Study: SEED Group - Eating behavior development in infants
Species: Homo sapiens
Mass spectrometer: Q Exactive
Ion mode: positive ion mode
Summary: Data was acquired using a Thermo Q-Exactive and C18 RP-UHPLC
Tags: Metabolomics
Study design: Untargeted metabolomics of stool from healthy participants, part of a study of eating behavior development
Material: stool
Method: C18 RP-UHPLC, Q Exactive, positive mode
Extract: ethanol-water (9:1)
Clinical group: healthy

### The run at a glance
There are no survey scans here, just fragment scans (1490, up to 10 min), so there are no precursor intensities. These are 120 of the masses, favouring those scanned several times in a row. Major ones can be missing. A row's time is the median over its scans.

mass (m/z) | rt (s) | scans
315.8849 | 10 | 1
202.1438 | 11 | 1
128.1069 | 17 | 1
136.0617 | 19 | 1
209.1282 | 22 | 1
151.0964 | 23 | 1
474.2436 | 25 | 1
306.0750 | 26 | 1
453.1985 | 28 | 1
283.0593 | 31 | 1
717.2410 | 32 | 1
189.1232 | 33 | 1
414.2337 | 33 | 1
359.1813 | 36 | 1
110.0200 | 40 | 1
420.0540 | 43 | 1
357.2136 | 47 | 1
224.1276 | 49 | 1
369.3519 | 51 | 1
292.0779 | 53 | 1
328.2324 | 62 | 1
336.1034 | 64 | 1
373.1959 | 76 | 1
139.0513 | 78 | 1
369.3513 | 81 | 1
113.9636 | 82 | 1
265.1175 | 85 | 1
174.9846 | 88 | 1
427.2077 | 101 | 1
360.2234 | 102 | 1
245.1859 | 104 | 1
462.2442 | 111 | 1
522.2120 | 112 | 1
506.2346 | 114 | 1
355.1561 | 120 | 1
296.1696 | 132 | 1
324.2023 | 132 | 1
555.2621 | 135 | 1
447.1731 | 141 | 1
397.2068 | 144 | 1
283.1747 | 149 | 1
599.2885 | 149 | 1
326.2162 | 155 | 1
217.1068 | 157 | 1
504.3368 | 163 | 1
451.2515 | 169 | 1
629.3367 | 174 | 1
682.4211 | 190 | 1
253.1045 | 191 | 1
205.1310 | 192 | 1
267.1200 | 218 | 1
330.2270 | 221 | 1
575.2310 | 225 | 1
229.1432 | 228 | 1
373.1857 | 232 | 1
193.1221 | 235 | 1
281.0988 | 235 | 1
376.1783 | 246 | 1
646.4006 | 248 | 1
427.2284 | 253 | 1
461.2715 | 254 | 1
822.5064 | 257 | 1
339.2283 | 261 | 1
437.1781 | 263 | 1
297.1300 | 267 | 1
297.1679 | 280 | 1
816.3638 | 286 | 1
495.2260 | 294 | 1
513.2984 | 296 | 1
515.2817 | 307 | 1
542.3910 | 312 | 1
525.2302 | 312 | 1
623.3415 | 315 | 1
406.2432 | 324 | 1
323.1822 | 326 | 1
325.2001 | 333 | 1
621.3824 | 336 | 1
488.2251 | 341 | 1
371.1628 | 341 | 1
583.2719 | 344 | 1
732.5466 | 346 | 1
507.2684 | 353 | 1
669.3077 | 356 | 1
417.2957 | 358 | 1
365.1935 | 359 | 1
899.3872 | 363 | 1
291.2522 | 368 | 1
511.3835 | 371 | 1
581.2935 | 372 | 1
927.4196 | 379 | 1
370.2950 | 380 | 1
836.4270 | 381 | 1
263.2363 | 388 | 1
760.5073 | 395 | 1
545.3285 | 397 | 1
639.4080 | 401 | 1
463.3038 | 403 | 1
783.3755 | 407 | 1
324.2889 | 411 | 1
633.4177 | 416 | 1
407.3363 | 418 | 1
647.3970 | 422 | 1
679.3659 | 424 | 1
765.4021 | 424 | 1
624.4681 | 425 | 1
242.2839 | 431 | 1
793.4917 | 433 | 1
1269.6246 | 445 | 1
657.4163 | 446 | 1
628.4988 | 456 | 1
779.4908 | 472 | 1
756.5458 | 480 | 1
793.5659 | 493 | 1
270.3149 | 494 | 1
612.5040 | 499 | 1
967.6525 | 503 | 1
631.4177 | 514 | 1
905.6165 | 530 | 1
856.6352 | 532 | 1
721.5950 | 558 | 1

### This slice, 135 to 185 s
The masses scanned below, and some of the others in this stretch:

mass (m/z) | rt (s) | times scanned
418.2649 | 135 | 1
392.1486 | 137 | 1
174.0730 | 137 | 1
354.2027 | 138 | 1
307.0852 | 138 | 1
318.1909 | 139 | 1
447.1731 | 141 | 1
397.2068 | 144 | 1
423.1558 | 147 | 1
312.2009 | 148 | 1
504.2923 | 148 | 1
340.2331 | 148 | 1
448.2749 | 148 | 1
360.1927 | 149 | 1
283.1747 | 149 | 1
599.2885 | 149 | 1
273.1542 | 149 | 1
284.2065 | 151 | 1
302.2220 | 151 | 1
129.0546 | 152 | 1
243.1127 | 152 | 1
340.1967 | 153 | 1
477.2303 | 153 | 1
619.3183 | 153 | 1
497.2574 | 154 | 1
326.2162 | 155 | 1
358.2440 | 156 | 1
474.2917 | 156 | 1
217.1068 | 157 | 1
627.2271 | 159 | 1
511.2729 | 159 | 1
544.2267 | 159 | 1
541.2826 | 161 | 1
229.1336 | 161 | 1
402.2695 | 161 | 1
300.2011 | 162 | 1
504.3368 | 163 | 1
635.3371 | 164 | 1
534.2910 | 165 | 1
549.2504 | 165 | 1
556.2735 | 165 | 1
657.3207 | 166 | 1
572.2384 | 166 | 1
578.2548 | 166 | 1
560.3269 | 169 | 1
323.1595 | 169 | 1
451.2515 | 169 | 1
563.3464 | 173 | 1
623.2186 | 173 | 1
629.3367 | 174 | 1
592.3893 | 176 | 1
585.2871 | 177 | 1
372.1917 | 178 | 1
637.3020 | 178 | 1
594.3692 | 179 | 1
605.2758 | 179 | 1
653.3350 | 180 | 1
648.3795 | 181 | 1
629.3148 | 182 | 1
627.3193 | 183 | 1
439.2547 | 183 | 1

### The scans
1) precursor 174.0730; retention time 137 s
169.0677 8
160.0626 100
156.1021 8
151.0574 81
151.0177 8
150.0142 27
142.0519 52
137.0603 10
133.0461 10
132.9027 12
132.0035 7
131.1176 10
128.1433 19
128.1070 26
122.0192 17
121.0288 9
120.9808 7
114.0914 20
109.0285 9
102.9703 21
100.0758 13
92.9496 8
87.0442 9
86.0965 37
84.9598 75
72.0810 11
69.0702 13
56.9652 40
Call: Low-mass fragments fit 72.0810 C4H10N+.

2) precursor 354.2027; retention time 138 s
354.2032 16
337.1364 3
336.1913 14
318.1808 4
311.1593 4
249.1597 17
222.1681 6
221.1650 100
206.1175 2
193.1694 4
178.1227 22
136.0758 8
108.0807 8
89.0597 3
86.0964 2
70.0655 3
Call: Ion formula probably C17H28N3O5+.
Peak assignments:
  108.0807: C7H10N+
  136.0758: C8H10NO+
  178.1227: C11H16NO+
  193.1694: C12H21N2+
  221.1650: C13H21N2O+
  249.1597: C14H21N2O2+
  336.1913: C17H26N3O4+ (loss of H2O)
  354.2032: C17H28N3O5+ (precursor)

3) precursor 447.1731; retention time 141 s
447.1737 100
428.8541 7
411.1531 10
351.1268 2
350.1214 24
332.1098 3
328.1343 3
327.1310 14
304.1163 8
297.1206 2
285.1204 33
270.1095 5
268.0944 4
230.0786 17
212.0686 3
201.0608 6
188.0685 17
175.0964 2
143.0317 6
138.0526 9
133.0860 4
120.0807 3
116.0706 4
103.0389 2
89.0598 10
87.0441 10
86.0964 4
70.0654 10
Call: Likely formula C20H28N2O8 ([M+Na]+, ion C20H28N2NaO8+). Another ion of the same compound would help confirm this.
Peak assignments:
  70.0654: C4H8N+
  86.0964: C5H12N+
  87.0441: C4H7O2+
  89.0598: C4H9O2+
  103.0389: C4H7O3+
  116.0706: C5H10NO2+
  120.0807: C8H10N+
  138.0526: C5H9NNaO2+
  143.0317: C4H8NaO4+
  175.0964: C8H15O4+
  188.0685: C9H11NNaO2+
  201.0608: C5H13O8+
  212.0686: C11H11NNaO2+
  230.0786: C11H13NNaO3+
  268.0944: C14H15NNaO3+
  270.1095: C14H17NNaO3+
  285.1204: C14H18N2NaO3+
  297.1206: C15H18N2NaO3+
  304.1163: C14H19NNaO5+
  327.1310: C16H20N2NaO4+
  332.1098: C15H19NNaO6+
  350.1214: C15H21NNaO7+ (loss of C5H7NO)
  447.1737: C20H28N2NaO8+ (precursor)

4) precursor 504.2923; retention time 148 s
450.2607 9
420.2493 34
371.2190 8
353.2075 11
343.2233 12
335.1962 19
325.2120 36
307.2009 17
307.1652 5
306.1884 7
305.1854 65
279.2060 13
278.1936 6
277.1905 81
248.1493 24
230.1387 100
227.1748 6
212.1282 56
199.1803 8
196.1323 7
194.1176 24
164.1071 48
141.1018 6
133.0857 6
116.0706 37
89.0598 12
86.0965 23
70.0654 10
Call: Ion formula probably C23H42N3O9+.
Peak assignments:
  70.0654: C4H8N+
  86.0965: C5H12N+
  89.0598: C4H9O2+
  116.0706: C5H10NO2+
  141.1018: C7H13N2O+
  164.1071: C10H14NO+
  194.1176: C11H16NO2+
  196.1323: C11H18NO2+
  199.1803: C11H23N2O+
  212.1282: C11H18NO3+
  227.1748: C12H23N2O2+
  230.1387: C11H20NO4+
  248.1493: C11H22NO5+
  277.1905: C16H25N2O2+
  279.2060: C16H27N2O2+
  307.2009: C17H27N2O3+
  325.2120: C17H29N2O4+
  343.2233: C17H31N2O5+
  353.2075: C18H29N2O5+
  371.2190: C18H31N2O6+
  420.2493: C22H34N3O5+
  450.2607: C23H36N3O6+ (loss of 3 H2O)

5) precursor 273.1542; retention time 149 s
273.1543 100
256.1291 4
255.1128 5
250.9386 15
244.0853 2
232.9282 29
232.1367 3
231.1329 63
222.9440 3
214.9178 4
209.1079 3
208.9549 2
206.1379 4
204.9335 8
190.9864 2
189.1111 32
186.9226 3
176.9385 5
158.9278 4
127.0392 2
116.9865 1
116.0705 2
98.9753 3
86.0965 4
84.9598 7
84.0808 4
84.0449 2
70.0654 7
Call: Ion formula probably C10H18N8Na+.
Peak assignments:
  70.0654: C4H8N+
  84.0808: C5H10N+
  86.0965: C5H12N+
  189.1111: C8H14N4Na+ (loss of C2H4N4)
  206.1379: C8H17N5Na+ (loss of C2HN3)
  231.1329: C9H16N6Na+ (loss of CH2N2)
  256.1291: C10H15N7Na+ (loss of NH3)
  273.1543: C10H18N8Na+ (precursor)

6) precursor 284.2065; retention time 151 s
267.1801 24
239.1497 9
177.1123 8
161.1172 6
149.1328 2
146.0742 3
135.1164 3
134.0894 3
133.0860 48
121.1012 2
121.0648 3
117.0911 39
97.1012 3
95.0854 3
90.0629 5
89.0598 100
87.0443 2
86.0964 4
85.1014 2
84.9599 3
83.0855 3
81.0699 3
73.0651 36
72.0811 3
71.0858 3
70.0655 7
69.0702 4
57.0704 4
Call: Tentatively 3,6,9,12,15-Pentaoxaheptadecan-1-ol, CCOCCOCCOCCOCCOCCO (C12H26O6, [M+NH4]+). Class: Organooxygen compounds.
Candidates for C12H26O6 [M+NH4]+, with the chance of each:
  0.61 3,6,9,12,15-Pentaoxaheptadecan-1-ol, CCOCCOCCOCCOCCOCCO
  0.39 other
Peak assignments:
  57.0704: C4H9+
  73.0651: C4H9O+
  89.0598: C4H9O2+
  117.0911: C6H13O2+
  239.1497: C10H23O6+ (loss of C2H7N)
  267.1801: C12H27O6+ (loss of NH3)

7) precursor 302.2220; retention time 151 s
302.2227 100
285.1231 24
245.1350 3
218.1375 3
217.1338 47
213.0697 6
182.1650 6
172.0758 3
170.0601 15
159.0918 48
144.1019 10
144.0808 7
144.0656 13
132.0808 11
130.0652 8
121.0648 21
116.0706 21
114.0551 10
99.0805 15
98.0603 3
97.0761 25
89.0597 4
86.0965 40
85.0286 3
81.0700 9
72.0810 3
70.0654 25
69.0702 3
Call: Low-mass fragments fit 159.0918 C10H11N2+, 144.0808 C10H10N+, 132.0808 C9H10N+, 130.0652 C9H8N+, 121.0648 C8H9O+, 99.0805 C6H11O+, 98.0603 C5H8NO+, 97.0761 C5H9N2+, 89.0597 C4H9O2+, 86.0965 C5H12N+, 85.0286 C4H5O2+, 81.0700 C6H9+, 72.0810 C4H10N+, 70.0654 C4H8N+, 69.0702 C5H9+. Often a marker: 159.0918 (tryptophan immonium), 130.0652 (indole methylene), 86.0965 (leucine or isoleucine immonium); isomers are possible. Tentative formulas, best first: C18H28N3O+, score 0.11.

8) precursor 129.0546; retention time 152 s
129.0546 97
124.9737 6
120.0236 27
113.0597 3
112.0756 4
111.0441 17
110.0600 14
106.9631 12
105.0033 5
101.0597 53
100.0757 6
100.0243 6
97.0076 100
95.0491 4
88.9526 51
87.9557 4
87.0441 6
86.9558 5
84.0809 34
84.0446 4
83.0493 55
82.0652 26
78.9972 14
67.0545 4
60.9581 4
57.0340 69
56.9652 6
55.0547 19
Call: Mass differences fit H2O to 111.0441, CO to 101.0597, CH2O2 to 83.0493, C2H2O3 to 55.0547. Low-mass fragments fit 111.0441 C6H7O2+, 101.0597 C5H9O2+, 87.0441 C4H7O2+, 83.0493 C5H7O+, 57.0340 C3H5O+, 55.0547 C4H7+.

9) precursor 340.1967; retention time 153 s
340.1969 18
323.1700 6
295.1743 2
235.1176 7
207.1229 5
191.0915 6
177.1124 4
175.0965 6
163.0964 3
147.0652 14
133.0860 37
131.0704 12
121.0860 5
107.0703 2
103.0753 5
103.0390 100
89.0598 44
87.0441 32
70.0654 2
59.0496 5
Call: Tentatively 1,4,7,10,13,16,19-heptaoxacyclohenicosan-2-one, O=C1COCCOCCOCCOCCOCCOCCO1 (C14H26O8, [M+NH4]+).
Candidates for C14H26O8 [M+NH4]+, with the chance of each:
  0.64 1,4,7,10,13,16,19-heptaoxacyclohenicosan-2-one, O=C1COCCOCCOCCOCCOCCOCCO1
  0.36 other
Peak assignments:
  59.0496: C3H7O+
  87.0441: C4H7O2+
  89.0598: C4H9O2+
  103.0390: C4H7O3+
  103.0753: C5H11O2+
  121.0860: C5H13O3+
  131.0704: C6H11O3+
  147.0652: C6H11O4+
  175.0965: C8H15O4+
  191.0915: C8H15O5+
  207.1229: C9H19O5+
  235.1176: C10H19O6+
  323.1700: C14H27O8+ (loss of NH3)
  340.1969: C14H30NO8+ (precursor)

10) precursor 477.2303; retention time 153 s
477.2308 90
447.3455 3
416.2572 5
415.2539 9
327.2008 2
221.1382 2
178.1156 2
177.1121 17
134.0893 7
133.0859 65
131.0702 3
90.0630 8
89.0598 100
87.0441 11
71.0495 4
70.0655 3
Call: Ion formula probably C21H34N4NaO7+. Another ion of the same compound would help confirm this.
Peak assignments:
  87.0441: C4H7O2+
  89.0598: C4H9O2+
  177.1121: C8H17O4+
  477.2308: C21H34N4NaO7+ (precursor)

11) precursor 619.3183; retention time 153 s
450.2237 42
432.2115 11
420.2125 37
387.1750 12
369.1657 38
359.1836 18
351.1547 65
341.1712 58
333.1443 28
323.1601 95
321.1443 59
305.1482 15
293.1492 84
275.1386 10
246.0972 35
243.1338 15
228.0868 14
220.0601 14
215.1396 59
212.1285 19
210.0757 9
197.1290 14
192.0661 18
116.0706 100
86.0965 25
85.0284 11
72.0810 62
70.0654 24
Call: Low-mass fragments fit 116.0706 C5H10NO2+, 86.0965 C5H12N+, 85.0284 C4H5O2+, 72.0810 C4H10N+, 70.0654 C4H8N+. Often a marker: 86.0965 (leucine or isoleucine immonium), 70.0654 (proline immonium); isomers are possible. Tentative formulas, best first: C27H47N4O12+, score 0.08.

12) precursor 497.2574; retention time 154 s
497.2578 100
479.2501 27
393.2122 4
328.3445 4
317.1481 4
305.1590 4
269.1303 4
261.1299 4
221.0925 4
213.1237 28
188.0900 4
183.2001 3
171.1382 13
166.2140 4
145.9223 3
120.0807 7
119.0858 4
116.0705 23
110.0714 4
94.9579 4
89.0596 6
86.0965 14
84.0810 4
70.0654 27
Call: Low-mass fragments fit 171.1382 C10H19O2+, 120.0807 C8H10N+, 119.0858 C9H11+, 116.0705 C5H10NO2+, 110.0714 C5H8N3+, 89.0596 C4H9O2+, 86.0965 C5H12N+, 84.0810 C5H10N+, 70.0654 C4H8N+. Often a marker: 120.0807 (phenylalanine immonium), 89.0596 (polyethylene glycol unit), 86.0965 (leucine or isoleucine immonium); isomers are possible.

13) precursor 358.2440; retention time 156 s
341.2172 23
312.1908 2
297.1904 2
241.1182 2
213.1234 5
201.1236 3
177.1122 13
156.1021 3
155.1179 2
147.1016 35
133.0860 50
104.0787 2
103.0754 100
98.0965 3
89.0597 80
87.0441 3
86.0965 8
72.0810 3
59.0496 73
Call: Likely COCCOCCOCCOCCOCCOCCOCCO (C15H32O8, [M+NH4]+). Class: Organooxygen compounds.
Candidates for C15H32O8 [M+NH4]+, with the chance of each:
  0.74 COCCOCCOCCOCCOCCOCCOCCO
  0.26 other
Peak assignments:
  59.0496: C3H7O+
  89.0597: C4H9O2+
  103.0754: C5H11O2+ (piece *CCOCCOC)
  147.1016: C7H15O3+ (piece *CCOCCOCCOC)
  177.1122: C8H17O4+
  341.2172: C15H33O8+ (loss of NH3)

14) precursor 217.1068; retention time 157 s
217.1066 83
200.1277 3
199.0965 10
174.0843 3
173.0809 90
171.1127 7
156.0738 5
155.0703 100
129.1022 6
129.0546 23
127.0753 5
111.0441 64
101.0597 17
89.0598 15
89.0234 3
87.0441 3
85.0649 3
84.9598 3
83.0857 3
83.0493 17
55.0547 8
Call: Tentatively Lactone G (AA-DEG), O=C1CCCCC(=O)OCCOCCO1 (C10H16O5, [M+H]+).
Candidates for C10H16O5 [M+H]+, with the chance of each:
  0.62 Lactone G (AA-DEG), O=C1CCCCC(=O)OCCOCCO1
  0.38 other
Peak assignments:
  55.0547: C4H7+
  83.0493: C5H7O+
  89.0598: C4H9O2+
  101.0597: C5H9O2+
  111.0441: C6H7O2+
  127.0753: C7H11O2+ (loss of C3H6O3)
  129.0546: C6H9O3+ (loss of C4H8O2)
  155.0703: C8H11O3+ (loss of C2H6O2)
  173.0809: C8H13O4+ (loss of C2H4O)
  199.0965: C10H15O4+ (loss of H2O)
  217.1066: C10H17O5+ (precursor)

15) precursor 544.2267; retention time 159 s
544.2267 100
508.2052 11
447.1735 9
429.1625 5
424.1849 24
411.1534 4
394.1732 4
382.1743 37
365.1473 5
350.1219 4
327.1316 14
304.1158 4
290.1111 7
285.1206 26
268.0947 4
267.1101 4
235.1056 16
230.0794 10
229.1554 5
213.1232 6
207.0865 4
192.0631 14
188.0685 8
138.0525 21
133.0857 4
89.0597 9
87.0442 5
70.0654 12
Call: Ion formula probably C25H35N3NaO9+.
Peak assignments:
  70.0654: C4H8N+
  87.0442: C4H7O2+
  89.0597: C4H9O2+
  138.0525: C5H9NNaO2+
  188.0685: C9H11NNaO2+
  192.0631: C8H11NNaO3+
  207.0865: C8H15O6+
  213.1232: C10H17N2O3+
  230.0794: C11H13NNaO3+
  235.1056: C10H16N2NaO3+
  267.1101: C14H16N2NaO2+
  268.0947: C14H15NNaO3+
  285.1206: C14H18N2NaO3+
  290.1111: C12H17N3NaO4+
  304.1158: C14H19NNaO5+
  327.1316: C16H20N2NaO4+
  365.1473: C19H22N2NaO4+
  382.1743: C19H25N3NaO4+
  394.1732: C20H25N3NaO4+
  429.1625: C20H26N2NaO7+
  447.1735: C20H28N2NaO8+ (loss of C5H7NO)
  544.2267: C25H35N3NaO9+ (precursor)

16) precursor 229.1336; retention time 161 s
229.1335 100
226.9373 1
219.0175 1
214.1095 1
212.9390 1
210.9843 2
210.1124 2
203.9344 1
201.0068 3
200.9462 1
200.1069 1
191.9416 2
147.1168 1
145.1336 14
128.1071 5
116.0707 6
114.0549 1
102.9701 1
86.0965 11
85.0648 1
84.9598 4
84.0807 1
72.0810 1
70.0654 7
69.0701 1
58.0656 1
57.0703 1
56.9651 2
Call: Ion formula probably C14H17N2O+. The call may need more than this one scan.

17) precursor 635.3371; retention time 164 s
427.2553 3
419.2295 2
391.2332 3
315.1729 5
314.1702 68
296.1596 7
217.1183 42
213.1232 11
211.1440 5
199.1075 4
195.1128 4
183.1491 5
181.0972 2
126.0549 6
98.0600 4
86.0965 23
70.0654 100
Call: Likely formula C30H46N6O9 ([M+H]+, ion C30H47N6O9+).
Candidates for C30H46N6O9 [M+H]+, with the chance of each:
  0.12 CC(C)CC(NC(=O)C1CCCN1C(=O)C1CCC(=O)N1)C(=O)N1CCCC1C(=O)N1CCCC1C(=O)NC(C(=O)O)C(C)O (in silico)
  0.88 other
Peak assignments:
  70.0654: C4H8N+
  86.0965: C5H12N+
  126.0549: C6H8NO2+
  183.1491: C10H19N2O+
  195.1128: C10H15N2O2+
  211.1440: C11H19N2O2+
  213.1232: C10H17N2O3+
  217.1183: C9H17N2O4+
  296.1596: C14H22N3O4+
  314.1702: C14H24N3O5+

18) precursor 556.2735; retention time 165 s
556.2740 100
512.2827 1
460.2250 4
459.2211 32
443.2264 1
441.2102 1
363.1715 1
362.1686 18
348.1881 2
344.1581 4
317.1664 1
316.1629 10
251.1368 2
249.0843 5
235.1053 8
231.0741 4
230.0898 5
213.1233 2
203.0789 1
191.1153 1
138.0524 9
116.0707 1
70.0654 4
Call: Likely formula C26H39N5O7 ([M+Na]+, ion C26H39N5NaO7+). Class: Polypeptides.
Candidates for C26H39N5O7 [M+Na]+, with the chance of each:
  0.09 CCC(C)C(NC(=O)C1CCCN1C(=O)C1CCC(=O)N1)C(=O)N1CCCC1C(=O)N1CCCC1C(=O)O (in silico)
  0.04 CC(C)CC(NC(=O)C1CCCN1C(=O)C1CCC(=O)N1)C(=O)N1CCCC1C(=O)N1CCCC1C(=O)O (in silico)
  0.87 other
Peak assignments:
  70.0654: C4H8N+
  138.0524: C5H9NNaO2+
  203.0789: C9H12N2NaO2+
  213.1233: C10H17N2O3+
  230.0898: C10H13N3NaO2+
  231.0741: C10H12N2NaO3+
  235.1053: C10H16N2NaO3+
  249.0843: C10H14N2NaO4+
  251.1368: C11H20N2NaO3+
  316.1629: C15H23N3NaO3+
  344.1581: C16H23N3NaO4+
  362.1686: C16H25N3NaO5+
  459.2211: C21H32N4NaO6+ (loss of C5H7NO)
  556.2740: C26H39N5NaO7+ (precursor)

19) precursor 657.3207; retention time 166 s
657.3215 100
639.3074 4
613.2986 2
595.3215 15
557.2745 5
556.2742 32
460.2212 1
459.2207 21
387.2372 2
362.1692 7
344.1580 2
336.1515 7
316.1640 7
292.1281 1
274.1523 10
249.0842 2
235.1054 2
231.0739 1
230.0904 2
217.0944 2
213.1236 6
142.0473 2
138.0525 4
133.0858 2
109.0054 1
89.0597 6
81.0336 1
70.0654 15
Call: Elutes with scan 17, and together they fit one molecule, C30H46N6O9, as [M+H]+ there and [M+Na]+ here. The ion is then C30H46N6NaO9+.
Candidates for C30H46N6O9 [M+Na]+, with the chance of each:
  0.13 CC(C)CC(NC(=O)C1CCCN1C(=O)C1CCC(=O)N1)C(=O)N1CCCC1C(=O)N1CCCC1C(=O)NC(C(=O)O)C(C)O (in silico)
  0.07 CCC(C)C(NC(=O)C1CCCN1C(=O)C1CCC(=O)N1)C(=O)N1CCCC1C(=O)N1CCCC1C(=O)NC(C(=O)O)C(C)O (in silico)
  0.80 other
Peak assignments:
  70.0654: C4H8N+
  81.0336: C5H5O+
  89.0597: C4H9O2+
  138.0525: C5H9NNaO2+
  142.0473: C4H9NNaO3+
  213.1236: C10H17N2O3+
  217.0944: C10H14N2NaO2+
  230.0904: C10H13N3NaO2+
  231.0739: C10H12N2NaO3+
  235.1054: C10H16N2NaO3+
  249.0842: C10H14N2NaO4+
  274.1523: C13H21N3NaO2+
  344.1580: C16H23N3NaO4+
  362.1692: C16H25N3NaO5+
  557.2745: C29H39N3O8+•
  595.3215: C29H44N6NaO6+ (loss of CH2O3)
  657.3215: C30H46N6NaO9+ (precursor)

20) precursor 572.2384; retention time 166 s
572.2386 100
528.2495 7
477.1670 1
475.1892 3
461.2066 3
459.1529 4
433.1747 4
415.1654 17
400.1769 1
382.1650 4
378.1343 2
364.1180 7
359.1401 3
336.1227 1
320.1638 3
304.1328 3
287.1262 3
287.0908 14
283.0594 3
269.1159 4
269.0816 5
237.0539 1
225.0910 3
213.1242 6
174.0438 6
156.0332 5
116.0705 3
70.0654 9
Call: Mass differences fit CO2 to 528.2495. Low-mass fragments fit 116.0705 C5H10NO2+, 70.0654 C4H8N+. Often a marker: 70.0654 (proline immonium); isomers are possible.

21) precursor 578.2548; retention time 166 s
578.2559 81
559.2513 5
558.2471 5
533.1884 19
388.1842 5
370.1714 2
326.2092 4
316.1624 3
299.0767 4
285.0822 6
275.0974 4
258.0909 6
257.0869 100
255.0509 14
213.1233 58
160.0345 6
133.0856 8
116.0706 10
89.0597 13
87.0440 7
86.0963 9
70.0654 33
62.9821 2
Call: Elutes with scan 18, and together they fit one molecule, C26H39N5O7, as [M+Na]+ there and [M+2Na-H]+ here. Without that clue: Low-mass fragments fit 116.0706 C5H10NO2+, 89.0597 C4H9O2+, 87.0440 C4H7O2+, 86.0963 C5H12N+, 70.0654 C4H8N+. Often a marker: 70.0654 (proline immonium); isomers are possible.

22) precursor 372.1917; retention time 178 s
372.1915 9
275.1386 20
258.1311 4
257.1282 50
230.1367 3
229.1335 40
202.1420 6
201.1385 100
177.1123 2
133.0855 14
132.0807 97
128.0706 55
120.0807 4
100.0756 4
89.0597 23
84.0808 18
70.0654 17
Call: Likely formula C20H25N3O4 ([M+H]+, ion C20H26N3O4+). Class: Carboxylic acids and derivatives.
Peak assignments:
  70.0654: C4H8N+
  84.0808: C5H10N+
  120.0807: C8H10N+
  128.0706: C6H10NO2+
  132.0807: C9H10N+
  201.1385: C13H17N2+
  229.1335: C14H17N2O+
  257.1282: C15H17N2O2+
  275.1386: C15H19N2O3+ (loss of C5H7NO)
  372.1915: C20H26N3O4+ (precursor)

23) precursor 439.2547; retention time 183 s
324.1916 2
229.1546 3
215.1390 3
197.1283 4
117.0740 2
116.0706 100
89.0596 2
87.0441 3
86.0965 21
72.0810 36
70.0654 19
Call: Likely formula C21H34N4O6 ([M+H]+, ion C21H35N4O6+).
Peak assignments:
  70.0654: C4H8N+
  72.0810: C4H10N+
  86.0965: C5H12N+
  116.0706: C5H10NO2+
  197.1283: C10H17N2O2+

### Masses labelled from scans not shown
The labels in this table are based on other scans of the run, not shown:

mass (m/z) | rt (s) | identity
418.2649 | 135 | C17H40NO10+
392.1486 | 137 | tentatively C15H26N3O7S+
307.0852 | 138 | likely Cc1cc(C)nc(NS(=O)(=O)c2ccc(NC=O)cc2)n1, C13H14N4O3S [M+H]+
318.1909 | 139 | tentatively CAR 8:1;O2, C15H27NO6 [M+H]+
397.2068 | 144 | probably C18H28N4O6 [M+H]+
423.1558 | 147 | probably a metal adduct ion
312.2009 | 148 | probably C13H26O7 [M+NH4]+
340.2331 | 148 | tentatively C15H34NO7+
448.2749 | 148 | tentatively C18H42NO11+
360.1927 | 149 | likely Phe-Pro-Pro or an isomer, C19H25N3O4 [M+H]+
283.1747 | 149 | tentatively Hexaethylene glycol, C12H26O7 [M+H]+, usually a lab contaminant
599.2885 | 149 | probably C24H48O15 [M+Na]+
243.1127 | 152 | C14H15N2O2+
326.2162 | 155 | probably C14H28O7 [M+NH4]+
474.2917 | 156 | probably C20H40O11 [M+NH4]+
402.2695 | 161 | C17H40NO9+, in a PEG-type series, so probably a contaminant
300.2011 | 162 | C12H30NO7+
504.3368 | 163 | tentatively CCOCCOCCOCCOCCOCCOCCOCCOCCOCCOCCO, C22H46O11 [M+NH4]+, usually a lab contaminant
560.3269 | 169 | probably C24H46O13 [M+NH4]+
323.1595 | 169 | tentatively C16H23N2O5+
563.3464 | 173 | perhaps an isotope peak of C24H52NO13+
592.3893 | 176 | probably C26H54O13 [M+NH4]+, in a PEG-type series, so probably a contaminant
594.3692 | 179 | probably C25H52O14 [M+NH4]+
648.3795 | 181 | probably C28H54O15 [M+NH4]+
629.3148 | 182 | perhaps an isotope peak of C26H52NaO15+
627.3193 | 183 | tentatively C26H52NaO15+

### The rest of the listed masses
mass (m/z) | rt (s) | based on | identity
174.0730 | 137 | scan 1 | unassigned
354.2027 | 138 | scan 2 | tentatively C17H28N3O5+
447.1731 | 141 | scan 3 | probably C20H28N2O8 [M+Na]+
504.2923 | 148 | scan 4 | tentatively C23H42N3O9+
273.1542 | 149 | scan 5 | tentatively C10H18N8Na+
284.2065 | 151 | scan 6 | tentatively 3,6,9,12,15-Pentaoxaheptadecan-1-ol, C12H26O6 [M+NH4]+, usually a lab contaminant
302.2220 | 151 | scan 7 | unassigned
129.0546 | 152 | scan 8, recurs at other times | unassigned (perhaps background, or a peak's tail)
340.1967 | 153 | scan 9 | tentatively 1,4,7,10,13,16,19-heptaoxacyclohenicosan-2-one, C14H26O8 [M+NH4]+, usually a lab contaminant
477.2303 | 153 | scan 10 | tentatively C21H34N4NaO7+
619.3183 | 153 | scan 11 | unassigned
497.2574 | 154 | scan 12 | unassigned
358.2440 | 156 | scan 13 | likely COCCOCCOCCOCCOCCOCCOCCO, C15H32O8 [M+NH4]+, usually a lab contaminant
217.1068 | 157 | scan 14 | tentatively Lactone G (AA-DEG), C10H16O5 [M+H]+, usually a lab contaminant
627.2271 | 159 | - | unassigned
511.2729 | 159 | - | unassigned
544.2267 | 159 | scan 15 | tentatively C25H35N3NaO9+
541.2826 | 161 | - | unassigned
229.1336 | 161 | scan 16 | tentatively C14H17N2O+
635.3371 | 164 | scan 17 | probably C30H46N6O9 [M+H]+
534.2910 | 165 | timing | probably [M+H]+ of the molecule that gives 556.2735 (C26H39N5O7)
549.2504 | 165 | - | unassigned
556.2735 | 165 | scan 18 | probably C26H39N5O7 [M+Na]+
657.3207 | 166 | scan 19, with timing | probably [M+Na]+ of the molecule that gives 635.3371 (C30H46N6O9)
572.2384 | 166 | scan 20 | unassigned
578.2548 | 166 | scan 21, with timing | probably [M+2Na-H]+ of the molecule that gives 556.2735 (C26H39N5O7)
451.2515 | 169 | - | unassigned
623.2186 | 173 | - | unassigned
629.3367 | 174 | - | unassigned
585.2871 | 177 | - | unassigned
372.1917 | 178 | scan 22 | probably C20H25N3O4 [M+H]+
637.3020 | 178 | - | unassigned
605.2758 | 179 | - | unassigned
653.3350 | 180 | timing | probably [M+Na]+ of the molecule that gives 648.3795 (C28H54O15)
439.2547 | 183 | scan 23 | probably C21H34N4O6 [M+H]+

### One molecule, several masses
- At 164 s, 2 masses probably come from one molecule, C30H46N6O9: 635.3371 [M+H]+ and 657.3207 [M+Na]+.
- At 165 s, 3 masses probably come from one molecule, C26H39N5O7: 556.2735 [M+Na]+, 534.2910 [M+H]+ and 578.2548 [M+2Na-H]+.
- At 181 s, 2 masses probably come from one molecule, C28H54O15: 648.3795 [M+NH4]+ and 653.3350 [M+Na]+.